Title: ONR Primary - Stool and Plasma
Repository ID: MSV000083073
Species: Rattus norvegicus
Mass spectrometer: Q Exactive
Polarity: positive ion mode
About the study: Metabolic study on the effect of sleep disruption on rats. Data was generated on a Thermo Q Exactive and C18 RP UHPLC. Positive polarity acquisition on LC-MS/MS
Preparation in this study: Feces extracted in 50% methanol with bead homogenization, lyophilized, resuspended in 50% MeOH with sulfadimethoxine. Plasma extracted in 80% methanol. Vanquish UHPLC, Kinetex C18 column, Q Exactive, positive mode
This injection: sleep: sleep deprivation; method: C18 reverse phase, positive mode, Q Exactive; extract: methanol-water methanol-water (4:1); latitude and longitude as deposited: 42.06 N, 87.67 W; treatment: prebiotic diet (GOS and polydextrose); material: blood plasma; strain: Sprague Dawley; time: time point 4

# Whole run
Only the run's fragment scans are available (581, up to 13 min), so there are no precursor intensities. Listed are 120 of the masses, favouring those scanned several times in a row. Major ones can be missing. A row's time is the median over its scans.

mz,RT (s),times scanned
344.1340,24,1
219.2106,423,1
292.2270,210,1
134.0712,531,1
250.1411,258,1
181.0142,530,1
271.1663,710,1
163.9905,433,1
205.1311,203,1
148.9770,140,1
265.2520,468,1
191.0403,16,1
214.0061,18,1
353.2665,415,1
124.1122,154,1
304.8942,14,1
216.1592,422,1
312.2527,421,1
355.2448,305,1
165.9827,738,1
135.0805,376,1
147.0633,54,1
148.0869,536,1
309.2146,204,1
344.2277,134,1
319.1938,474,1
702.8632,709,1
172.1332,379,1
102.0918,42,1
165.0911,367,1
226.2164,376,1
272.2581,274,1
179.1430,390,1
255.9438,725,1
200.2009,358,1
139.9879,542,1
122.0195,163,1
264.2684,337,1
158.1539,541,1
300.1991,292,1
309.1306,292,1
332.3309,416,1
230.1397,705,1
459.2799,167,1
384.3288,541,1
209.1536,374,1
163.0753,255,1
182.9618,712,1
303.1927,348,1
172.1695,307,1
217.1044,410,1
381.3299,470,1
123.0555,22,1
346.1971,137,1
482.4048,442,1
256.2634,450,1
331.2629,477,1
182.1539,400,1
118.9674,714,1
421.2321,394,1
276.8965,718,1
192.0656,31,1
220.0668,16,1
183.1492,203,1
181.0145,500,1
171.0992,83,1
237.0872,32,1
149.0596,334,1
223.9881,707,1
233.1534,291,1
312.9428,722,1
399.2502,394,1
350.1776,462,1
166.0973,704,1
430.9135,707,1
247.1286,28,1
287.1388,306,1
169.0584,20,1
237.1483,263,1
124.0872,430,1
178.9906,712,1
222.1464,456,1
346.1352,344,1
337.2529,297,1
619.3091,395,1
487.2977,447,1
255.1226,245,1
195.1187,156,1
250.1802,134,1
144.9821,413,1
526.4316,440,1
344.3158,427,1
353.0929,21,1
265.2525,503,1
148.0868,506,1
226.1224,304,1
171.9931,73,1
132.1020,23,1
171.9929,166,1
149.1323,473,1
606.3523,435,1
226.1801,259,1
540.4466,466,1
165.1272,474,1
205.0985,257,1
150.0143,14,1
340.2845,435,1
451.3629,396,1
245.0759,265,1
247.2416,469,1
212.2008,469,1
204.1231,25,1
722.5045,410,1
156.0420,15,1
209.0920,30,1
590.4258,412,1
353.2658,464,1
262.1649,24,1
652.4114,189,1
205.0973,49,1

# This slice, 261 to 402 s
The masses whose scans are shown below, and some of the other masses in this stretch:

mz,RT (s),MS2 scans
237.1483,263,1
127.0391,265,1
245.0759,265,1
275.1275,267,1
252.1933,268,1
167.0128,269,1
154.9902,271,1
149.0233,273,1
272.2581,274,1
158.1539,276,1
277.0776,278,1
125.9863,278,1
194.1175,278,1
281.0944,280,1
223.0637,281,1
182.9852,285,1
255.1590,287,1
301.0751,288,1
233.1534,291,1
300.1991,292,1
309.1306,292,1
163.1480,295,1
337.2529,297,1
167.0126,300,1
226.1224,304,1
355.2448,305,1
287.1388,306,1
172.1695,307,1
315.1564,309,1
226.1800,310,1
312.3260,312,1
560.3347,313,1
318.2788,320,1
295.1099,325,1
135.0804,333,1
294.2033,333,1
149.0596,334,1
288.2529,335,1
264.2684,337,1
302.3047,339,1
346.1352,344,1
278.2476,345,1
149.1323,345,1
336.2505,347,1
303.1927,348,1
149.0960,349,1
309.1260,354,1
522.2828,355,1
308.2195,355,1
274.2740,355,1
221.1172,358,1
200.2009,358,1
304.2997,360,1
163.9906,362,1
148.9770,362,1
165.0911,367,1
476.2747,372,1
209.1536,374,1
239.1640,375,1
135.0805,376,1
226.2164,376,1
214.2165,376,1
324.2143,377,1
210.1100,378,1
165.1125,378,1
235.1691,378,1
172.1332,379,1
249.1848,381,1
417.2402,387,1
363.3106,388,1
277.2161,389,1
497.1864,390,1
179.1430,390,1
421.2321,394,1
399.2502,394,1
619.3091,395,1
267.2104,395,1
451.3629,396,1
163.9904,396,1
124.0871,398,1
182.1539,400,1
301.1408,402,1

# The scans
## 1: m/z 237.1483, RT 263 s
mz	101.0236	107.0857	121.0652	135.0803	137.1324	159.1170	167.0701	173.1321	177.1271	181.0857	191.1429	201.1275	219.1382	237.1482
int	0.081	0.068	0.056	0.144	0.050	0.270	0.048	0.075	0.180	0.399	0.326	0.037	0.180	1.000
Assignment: Composition C14H21O3+; not identified further. Estimated probability 1.00.

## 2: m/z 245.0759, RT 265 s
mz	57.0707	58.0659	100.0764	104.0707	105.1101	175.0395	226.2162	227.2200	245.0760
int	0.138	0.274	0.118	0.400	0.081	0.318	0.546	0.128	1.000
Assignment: By mass alone: 104.0707 C4H10NO2+, 100.0764 C5H10NO+, 58.0659 C3H8N+.

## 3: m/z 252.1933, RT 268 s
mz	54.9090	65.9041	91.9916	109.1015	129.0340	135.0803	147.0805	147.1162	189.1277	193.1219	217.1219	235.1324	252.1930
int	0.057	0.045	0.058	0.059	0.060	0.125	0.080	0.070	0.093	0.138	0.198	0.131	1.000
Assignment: Best ion formula, uncertain: C13H27NNaO2+. This ion alone may not settle the call.

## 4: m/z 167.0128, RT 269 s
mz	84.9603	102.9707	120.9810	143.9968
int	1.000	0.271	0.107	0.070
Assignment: Reads as inorganic or metal-containing ion. Estimated probability 0.80.

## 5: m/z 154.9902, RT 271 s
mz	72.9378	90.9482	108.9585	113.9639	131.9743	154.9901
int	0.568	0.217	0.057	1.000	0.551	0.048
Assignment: Reads as inorganic or metal-containing ion. Estimated probability 0.80.

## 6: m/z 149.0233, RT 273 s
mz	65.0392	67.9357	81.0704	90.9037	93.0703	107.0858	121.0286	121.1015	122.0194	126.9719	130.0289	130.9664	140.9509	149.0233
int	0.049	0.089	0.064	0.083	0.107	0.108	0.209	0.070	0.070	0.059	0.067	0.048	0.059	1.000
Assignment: Best ion formula, uncertain: C8H5O3+.

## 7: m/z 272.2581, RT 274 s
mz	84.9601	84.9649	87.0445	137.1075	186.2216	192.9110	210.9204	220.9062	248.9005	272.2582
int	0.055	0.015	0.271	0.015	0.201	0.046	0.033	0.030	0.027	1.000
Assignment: Composition C16H34NO2+; not identified further. Estimated probability 0.99.
Possible structures for C16H34NO2 [M]+ (probability): 0.34 3-carboxypropyl-decyl-dimethylazanium, CCCCCCCCCC[N+](C)(C)CCCC(=O)O; 0.03 2-acetyloxyethyl-decyl-dimethylazanium, CCCCCCCCCC[N+](C)(C)CCOC(C)=O; 0.63 other

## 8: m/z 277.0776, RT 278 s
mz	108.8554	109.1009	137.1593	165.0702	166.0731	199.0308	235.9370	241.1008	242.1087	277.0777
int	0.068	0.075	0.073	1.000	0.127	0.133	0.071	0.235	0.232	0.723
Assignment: Tentatively (2-Chlorophenyl)diphenylmethanol, OC(c1ccccc1)(c1ccccc1)c1ccccc1Cl (C19H15ClO, [M+H-H2O]+). Estimated probability 0.67. Class: Triphenyl compounds.
Possible structures for C19H15ClO [M+H-H2O]+ (probability): 0.67 (2-Chlorophenyl)diphenylmethanol, OC(c1ccccc1)(c1ccccc1)c1ccccc1Cl; 0.03 (4-chlorophenyl)-diphenylmethanol, OC(c1ccccc1)(c1ccccc1)c1ccc(Cl)cc1; 0.30 other

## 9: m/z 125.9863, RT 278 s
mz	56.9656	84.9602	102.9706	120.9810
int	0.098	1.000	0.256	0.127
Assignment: Reads as calcium adduct ion (CaC3H4NO2+). Estimated probability 0.65.

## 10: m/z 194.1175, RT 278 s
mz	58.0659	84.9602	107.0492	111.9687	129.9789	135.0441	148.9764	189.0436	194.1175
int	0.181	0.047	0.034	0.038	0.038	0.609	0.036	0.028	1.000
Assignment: Composition C11H16NO2+; not identified further. A better scan would help confirm this. Estimated probability 0.97.
Possible structures for C11H16NO2 [M]+ (probability): 0.47 (4-carboxyphenyl)methyl-trimethylazanium, C[N+](C)(C)Cc1ccc(C(=O)O)cc1; 0.53 other

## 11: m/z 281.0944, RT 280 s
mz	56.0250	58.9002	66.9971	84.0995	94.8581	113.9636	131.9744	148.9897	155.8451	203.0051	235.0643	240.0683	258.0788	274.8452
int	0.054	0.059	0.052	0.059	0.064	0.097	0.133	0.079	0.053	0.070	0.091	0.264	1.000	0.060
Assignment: Reads as iron adduct ion (FeC12H21N2O2+). Estimated probability 0.77.

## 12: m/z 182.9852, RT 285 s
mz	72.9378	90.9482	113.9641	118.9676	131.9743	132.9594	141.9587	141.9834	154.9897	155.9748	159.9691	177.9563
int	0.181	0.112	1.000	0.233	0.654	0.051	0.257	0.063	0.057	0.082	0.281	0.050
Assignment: Reads as inorganic or metal-containing ion. Estimated probability 0.80.

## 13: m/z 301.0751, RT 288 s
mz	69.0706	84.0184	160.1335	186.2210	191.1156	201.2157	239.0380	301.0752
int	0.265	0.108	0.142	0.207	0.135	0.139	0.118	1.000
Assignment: Composition C18H15NaOP+; not identified further. This ion alone may not settle the call.

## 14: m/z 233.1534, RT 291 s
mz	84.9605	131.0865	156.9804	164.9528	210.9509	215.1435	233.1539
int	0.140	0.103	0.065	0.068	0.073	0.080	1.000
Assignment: Best ion formula, uncertain: C15H21O2+.

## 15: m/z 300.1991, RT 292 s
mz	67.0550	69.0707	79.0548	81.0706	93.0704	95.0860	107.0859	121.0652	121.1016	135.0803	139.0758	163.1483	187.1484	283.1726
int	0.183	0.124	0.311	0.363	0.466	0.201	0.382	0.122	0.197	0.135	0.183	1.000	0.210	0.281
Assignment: Composition C16H30NO2S+; not identified further. Estimated probability 0.93.

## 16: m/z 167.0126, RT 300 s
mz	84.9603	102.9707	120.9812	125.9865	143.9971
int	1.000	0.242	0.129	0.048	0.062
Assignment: Reads as inorganic or metal-containing ion. Estimated probability 0.80.

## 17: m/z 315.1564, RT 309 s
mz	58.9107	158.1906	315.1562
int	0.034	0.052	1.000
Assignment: Best ion formula, uncertain: C17H24NaO4+. This ion alone may not settle the call.

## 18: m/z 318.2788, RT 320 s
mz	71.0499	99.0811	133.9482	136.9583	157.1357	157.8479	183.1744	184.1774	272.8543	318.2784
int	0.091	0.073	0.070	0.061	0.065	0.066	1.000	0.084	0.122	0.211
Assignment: Composition C21H36NO+; not identified further. Estimated probability 0.96.

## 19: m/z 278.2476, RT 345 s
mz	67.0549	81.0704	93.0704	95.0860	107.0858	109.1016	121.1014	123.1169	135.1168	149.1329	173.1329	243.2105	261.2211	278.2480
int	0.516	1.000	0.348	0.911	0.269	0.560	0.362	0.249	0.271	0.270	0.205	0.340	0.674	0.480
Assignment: Composition C18H32NO+; not identified further. Estimated probability 0.96.

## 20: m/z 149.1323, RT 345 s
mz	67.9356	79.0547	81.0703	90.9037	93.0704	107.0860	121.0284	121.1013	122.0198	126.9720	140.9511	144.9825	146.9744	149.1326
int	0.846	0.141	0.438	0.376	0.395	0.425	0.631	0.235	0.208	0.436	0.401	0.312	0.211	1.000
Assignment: Best ion formula, uncertain: C11H17+.

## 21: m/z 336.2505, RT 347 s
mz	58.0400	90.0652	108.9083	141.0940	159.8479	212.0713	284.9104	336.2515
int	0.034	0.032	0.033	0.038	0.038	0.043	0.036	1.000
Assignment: Best ion formula, uncertain: C18H35NNaO3+.

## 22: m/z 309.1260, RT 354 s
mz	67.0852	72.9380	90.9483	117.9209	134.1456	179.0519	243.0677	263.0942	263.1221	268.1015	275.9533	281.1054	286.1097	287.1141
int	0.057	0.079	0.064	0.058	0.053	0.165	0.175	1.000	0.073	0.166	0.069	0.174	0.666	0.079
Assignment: Reads as iron adduct ion (FeC14H25N2O2+). Estimated probability 0.58.

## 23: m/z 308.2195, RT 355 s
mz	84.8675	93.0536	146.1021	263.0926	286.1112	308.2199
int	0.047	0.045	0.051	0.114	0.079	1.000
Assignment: Composition C16H31NNaO3+; not identified further. This ion alone may not settle the call.

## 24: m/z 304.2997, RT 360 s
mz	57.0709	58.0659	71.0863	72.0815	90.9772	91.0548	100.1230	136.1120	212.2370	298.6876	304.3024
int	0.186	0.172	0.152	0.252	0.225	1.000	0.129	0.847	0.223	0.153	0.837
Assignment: Composition C21H38N+; not identified further. Estimated probability 1.00. Class: Benzene and substituted derivatives.
Possible structures for C21H38N [M]+ (probability): 0.50 benzyl-dodecan-2-yl-dimethylazanium, CCCCCCCCCCC(C)[N+](C)(C)Cc1ccccc1; 0.50 other

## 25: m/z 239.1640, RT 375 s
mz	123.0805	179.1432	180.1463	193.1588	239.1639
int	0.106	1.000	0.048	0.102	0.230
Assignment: Composition C14H23O3+; not identified further. Estimated probability 1.00.

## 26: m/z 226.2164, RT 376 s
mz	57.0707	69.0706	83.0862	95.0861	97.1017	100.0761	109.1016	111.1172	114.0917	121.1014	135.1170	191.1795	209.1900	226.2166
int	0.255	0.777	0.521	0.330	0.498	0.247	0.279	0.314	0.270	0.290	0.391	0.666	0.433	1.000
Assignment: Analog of FA 18:1 amide; mass difference -56.0626, -C4H8. Ion C14H28NO+, neutral C14H27NO. Most simply C4H8 fewer (shorter chain), position undetermined.

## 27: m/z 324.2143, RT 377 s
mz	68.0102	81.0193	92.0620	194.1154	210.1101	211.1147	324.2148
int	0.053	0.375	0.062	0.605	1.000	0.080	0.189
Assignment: Candidate ion formulas, none certain: C16H31NNaO4+ 0.11.

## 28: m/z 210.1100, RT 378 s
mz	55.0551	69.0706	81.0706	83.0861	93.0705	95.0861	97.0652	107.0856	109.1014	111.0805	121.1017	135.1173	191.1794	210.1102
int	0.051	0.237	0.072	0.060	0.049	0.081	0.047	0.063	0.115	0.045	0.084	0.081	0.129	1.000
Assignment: By mass alone: 109.1014 C8H13+, 95.0861 C7H11+, 83.0861 C6H11+, 81.0706 C6H9+, 69.0706 C5H9+.

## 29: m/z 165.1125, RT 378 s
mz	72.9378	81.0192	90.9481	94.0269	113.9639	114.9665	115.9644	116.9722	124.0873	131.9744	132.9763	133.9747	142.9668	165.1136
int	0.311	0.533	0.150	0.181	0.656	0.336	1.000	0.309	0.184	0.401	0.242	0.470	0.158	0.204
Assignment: C8H13N4+; most likely C8H12N4 as [M+H]+. No structure assigned. Much of the strong signal is not assigned to this ion.

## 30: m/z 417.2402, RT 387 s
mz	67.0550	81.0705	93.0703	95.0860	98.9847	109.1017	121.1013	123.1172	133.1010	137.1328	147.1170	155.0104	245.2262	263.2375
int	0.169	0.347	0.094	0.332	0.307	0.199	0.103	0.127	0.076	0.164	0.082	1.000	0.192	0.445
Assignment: Best ion formula, uncertain: C21H38O6P+. Estimated probability 0.64.
Possible structures for C21H37O6P [M+H]+ (probability): 0.43 CPA(18:2(9Z,12Z)/0:0), CCCCCC=CCC=CCCCCCCCC(=O)OCC1COP(=O)(O)O1; 0.57 other

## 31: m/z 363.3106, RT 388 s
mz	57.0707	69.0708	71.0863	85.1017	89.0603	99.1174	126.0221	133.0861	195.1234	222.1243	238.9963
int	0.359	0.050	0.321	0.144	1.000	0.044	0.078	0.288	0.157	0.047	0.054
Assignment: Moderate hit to 3,6,9,12-Tetraoxatetracosan-1-ol, CCCCCCCCCCCCOCCOCCOCCOCCO; C20H42O5 as [M+H]+. The formula is firmer than the structure. Chain, branch and double-bond positions are not determined.

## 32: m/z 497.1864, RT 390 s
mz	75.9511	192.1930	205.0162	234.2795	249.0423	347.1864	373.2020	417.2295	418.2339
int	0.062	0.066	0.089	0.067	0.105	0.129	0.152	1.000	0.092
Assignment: Candidate ion formulas, none certain: C23H34N2O6PS+ 0.15. Mass differences fit SO3 to 417.2295.

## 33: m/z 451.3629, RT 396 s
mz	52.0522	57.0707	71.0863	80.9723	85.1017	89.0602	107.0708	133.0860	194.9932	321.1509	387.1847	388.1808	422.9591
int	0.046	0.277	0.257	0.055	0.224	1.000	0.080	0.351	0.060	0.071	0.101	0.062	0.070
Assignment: C24H51O7+; most likely C24H50O7 as [M+H]+. No structure assigned. Estimated probability 0.96. Class: Organooxygen compounds.

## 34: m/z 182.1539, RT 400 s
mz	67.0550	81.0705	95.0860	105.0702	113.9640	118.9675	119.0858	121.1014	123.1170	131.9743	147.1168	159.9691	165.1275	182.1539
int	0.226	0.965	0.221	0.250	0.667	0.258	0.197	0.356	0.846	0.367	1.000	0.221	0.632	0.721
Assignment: Composition C11H20NO+; not identified further. Estimated probability 0.97.

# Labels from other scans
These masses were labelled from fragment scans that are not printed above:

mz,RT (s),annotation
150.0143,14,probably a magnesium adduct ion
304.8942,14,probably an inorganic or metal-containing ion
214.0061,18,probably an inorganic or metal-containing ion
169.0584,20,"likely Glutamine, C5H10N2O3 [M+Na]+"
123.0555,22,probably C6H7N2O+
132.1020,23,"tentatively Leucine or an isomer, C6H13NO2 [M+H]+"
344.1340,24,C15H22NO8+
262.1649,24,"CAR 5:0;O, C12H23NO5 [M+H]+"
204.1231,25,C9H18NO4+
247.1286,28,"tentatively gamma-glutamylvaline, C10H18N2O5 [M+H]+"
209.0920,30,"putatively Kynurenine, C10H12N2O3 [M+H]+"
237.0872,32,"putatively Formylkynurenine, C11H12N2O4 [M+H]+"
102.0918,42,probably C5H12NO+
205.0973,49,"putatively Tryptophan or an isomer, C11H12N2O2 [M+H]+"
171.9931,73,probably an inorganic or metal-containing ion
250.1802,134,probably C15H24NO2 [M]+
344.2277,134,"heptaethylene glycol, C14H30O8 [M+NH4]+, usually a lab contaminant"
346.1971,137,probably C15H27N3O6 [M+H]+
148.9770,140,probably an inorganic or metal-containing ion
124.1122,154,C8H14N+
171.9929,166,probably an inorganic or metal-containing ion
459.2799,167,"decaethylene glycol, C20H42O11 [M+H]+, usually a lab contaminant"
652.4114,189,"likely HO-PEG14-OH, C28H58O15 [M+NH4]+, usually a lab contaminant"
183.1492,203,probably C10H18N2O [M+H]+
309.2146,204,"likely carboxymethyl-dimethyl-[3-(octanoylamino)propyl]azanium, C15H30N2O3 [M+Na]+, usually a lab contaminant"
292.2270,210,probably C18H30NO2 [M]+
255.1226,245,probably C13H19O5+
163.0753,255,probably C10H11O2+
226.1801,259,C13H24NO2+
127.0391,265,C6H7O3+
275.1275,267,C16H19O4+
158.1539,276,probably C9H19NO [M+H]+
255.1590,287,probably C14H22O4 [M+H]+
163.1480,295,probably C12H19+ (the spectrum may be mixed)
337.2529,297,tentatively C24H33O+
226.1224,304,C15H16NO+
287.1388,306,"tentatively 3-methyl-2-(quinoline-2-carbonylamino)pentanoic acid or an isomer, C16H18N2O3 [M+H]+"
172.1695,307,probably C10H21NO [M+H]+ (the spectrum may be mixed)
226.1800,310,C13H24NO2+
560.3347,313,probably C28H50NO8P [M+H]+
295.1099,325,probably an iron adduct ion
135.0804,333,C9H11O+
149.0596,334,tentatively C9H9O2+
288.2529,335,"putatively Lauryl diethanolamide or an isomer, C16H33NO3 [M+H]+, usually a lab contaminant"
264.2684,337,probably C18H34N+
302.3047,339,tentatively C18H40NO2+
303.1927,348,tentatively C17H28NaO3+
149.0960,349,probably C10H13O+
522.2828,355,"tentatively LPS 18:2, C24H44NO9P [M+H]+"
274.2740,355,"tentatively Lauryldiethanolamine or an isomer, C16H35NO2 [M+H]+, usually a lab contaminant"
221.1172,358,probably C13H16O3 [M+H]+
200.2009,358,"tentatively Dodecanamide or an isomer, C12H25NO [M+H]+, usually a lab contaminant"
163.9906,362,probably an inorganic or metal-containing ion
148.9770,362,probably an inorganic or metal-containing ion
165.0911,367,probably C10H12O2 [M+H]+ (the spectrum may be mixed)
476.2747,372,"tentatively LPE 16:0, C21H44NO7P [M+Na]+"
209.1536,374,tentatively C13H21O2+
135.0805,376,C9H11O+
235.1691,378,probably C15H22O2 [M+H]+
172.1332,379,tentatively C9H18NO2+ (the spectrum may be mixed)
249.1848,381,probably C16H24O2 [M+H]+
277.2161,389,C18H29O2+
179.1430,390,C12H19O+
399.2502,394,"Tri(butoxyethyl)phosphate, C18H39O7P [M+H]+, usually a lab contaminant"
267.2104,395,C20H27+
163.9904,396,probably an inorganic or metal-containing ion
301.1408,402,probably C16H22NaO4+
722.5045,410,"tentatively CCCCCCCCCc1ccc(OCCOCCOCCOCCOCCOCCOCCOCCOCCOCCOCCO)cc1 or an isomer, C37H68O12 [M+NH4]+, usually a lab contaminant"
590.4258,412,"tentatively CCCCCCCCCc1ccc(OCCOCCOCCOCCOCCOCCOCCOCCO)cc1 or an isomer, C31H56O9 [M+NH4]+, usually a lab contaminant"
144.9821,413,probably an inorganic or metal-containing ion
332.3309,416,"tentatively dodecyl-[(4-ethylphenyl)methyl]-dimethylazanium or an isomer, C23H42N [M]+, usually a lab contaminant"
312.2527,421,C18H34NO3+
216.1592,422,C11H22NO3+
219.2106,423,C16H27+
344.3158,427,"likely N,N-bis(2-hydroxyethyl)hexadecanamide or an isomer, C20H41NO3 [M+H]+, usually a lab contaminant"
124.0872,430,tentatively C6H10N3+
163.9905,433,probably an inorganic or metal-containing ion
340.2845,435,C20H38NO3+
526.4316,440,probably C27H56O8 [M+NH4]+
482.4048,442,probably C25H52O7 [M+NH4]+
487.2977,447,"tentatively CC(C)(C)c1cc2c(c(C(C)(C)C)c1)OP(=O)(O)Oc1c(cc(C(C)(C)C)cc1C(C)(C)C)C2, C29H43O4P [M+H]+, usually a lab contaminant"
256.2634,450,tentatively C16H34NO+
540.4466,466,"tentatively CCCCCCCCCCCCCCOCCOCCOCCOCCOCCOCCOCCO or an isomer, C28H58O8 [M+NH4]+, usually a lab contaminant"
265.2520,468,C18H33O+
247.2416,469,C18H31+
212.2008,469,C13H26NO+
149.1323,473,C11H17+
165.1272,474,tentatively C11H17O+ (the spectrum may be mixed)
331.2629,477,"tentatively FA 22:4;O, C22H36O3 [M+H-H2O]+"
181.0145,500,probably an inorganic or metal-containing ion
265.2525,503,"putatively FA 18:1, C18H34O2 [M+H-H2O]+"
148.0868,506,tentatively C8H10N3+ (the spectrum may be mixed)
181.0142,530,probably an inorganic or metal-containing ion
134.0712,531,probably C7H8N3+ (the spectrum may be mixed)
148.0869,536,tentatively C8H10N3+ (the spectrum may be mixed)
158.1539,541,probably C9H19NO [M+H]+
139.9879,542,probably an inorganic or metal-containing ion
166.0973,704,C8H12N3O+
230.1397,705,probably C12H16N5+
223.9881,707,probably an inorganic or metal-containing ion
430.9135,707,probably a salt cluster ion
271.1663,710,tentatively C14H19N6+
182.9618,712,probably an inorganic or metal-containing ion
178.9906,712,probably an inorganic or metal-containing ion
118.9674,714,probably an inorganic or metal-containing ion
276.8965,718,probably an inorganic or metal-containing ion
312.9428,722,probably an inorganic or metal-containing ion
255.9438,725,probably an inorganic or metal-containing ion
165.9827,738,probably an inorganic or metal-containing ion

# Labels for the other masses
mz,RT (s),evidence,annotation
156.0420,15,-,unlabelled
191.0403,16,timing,probably [M+2Na-H]+ of the molecule that gives 169.0584 (likely Glutamine)
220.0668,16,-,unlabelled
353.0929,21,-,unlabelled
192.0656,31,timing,probably [M+H-NH3]+ of the molecule that gives 209.0920 (putatively Kynurenine)
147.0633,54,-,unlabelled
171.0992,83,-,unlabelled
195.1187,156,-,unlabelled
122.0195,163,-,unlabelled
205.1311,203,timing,probably [M+Na]+ of the molecule that gives 183.1492 (C10H18N2O)
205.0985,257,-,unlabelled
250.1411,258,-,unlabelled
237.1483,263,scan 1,C14H21O3+
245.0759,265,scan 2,unlabelled
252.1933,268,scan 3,tentatively C13H27NNaO2+
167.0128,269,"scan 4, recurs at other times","probably an inorganic or metal-containing ion (perhaps background, or a peak's tail)"
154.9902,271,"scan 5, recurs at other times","probably an inorganic or metal-containing ion (perhaps background, or a peak's tail)"
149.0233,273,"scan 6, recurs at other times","tentatively C8H5O3+ (perhaps background, or a peak's tail)"
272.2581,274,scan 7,C16H34NO2+
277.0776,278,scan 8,"tentatively (2-Chlorophenyl)diphenylmethanol, C19H15ClO [M+H-H2O]+"
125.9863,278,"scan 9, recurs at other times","probably a calcium adduct ion (perhaps background, or a peak's tail)"
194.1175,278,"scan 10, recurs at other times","probably C11H16NO2+ (perhaps background, or a peak's tail)"
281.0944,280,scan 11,probably an iron adduct ion
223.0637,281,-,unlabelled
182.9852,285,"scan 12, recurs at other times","probably an inorganic or metal-containing ion (perhaps background, or a peak's tail)"
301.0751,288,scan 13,probably C18H15NaOP+
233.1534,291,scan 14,tentatively C15H21O2+
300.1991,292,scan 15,C16H30NO2S+
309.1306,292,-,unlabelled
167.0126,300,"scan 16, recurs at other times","probably an inorganic or metal-containing ion (perhaps background, or a peak's tail)"
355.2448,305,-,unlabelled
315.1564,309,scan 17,tentatively C17H24NaO4+
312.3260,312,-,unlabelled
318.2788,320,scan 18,C21H36NO+
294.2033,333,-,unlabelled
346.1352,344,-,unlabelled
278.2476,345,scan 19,C18H32NO+
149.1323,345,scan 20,tentatively C11H17+
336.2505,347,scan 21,tentatively C18H35NNaO3+
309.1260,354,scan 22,probably an iron adduct ion
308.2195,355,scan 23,probably C16H31NNaO3+
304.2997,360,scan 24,C21H38N+
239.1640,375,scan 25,C14H23O3+
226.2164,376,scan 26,C14H28NO+
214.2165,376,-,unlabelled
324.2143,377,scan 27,unlabelled
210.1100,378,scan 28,unlabelled
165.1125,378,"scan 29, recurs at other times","probably C8H12N4 [M+H]+ (the spectrum may be mixed) (perhaps background, or a peak's tail)"
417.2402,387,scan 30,tentatively C21H38O6P+
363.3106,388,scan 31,"tentatively 3,6,9,12-Tetraoxatetracosan-1-ol or an isomer, C20H42O5 [M+H]+, usually a lab contaminant"
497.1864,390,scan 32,unlabelled
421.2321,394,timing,"probably [M+Na]+ of the molecule that gives 399.2502 (Tri(butoxyethyl)phosphate), usually a lab contaminant"
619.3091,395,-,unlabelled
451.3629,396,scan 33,probably C24H50O7 [M+H]+
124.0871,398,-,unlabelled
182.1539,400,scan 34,C11H20NO+
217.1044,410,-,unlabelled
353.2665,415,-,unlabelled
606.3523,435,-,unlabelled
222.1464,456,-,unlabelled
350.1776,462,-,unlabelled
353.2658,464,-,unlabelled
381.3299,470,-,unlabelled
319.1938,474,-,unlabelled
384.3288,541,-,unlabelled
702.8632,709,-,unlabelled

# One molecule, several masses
- At 20 s, 2 masses probably come from one molecule, likely Glutamine (C5H10N2O3): 169.0584 [M+Na]+ and 191.0403 [M+2Na-H]+.
- At 30 s, 2 masses probably come from one molecule, putatively Kynurenine (C10H12N2O3): 209.0920 [M+H]+ and 192.0656 [M+H-NH3]+.
- At 203 s, 2 masses probably come from one molecule, C10H18N2O: 183.1492 [M+H]+ and 205.1311 [M+Na]+.
- At 394 s, 2 masses probably come from one molecule, Tri(butoxyethyl)phosphate (C18H39O7P), usually a lab contaminant: 399.2502 [M+H]+ and 421.2321 [M+Na]+.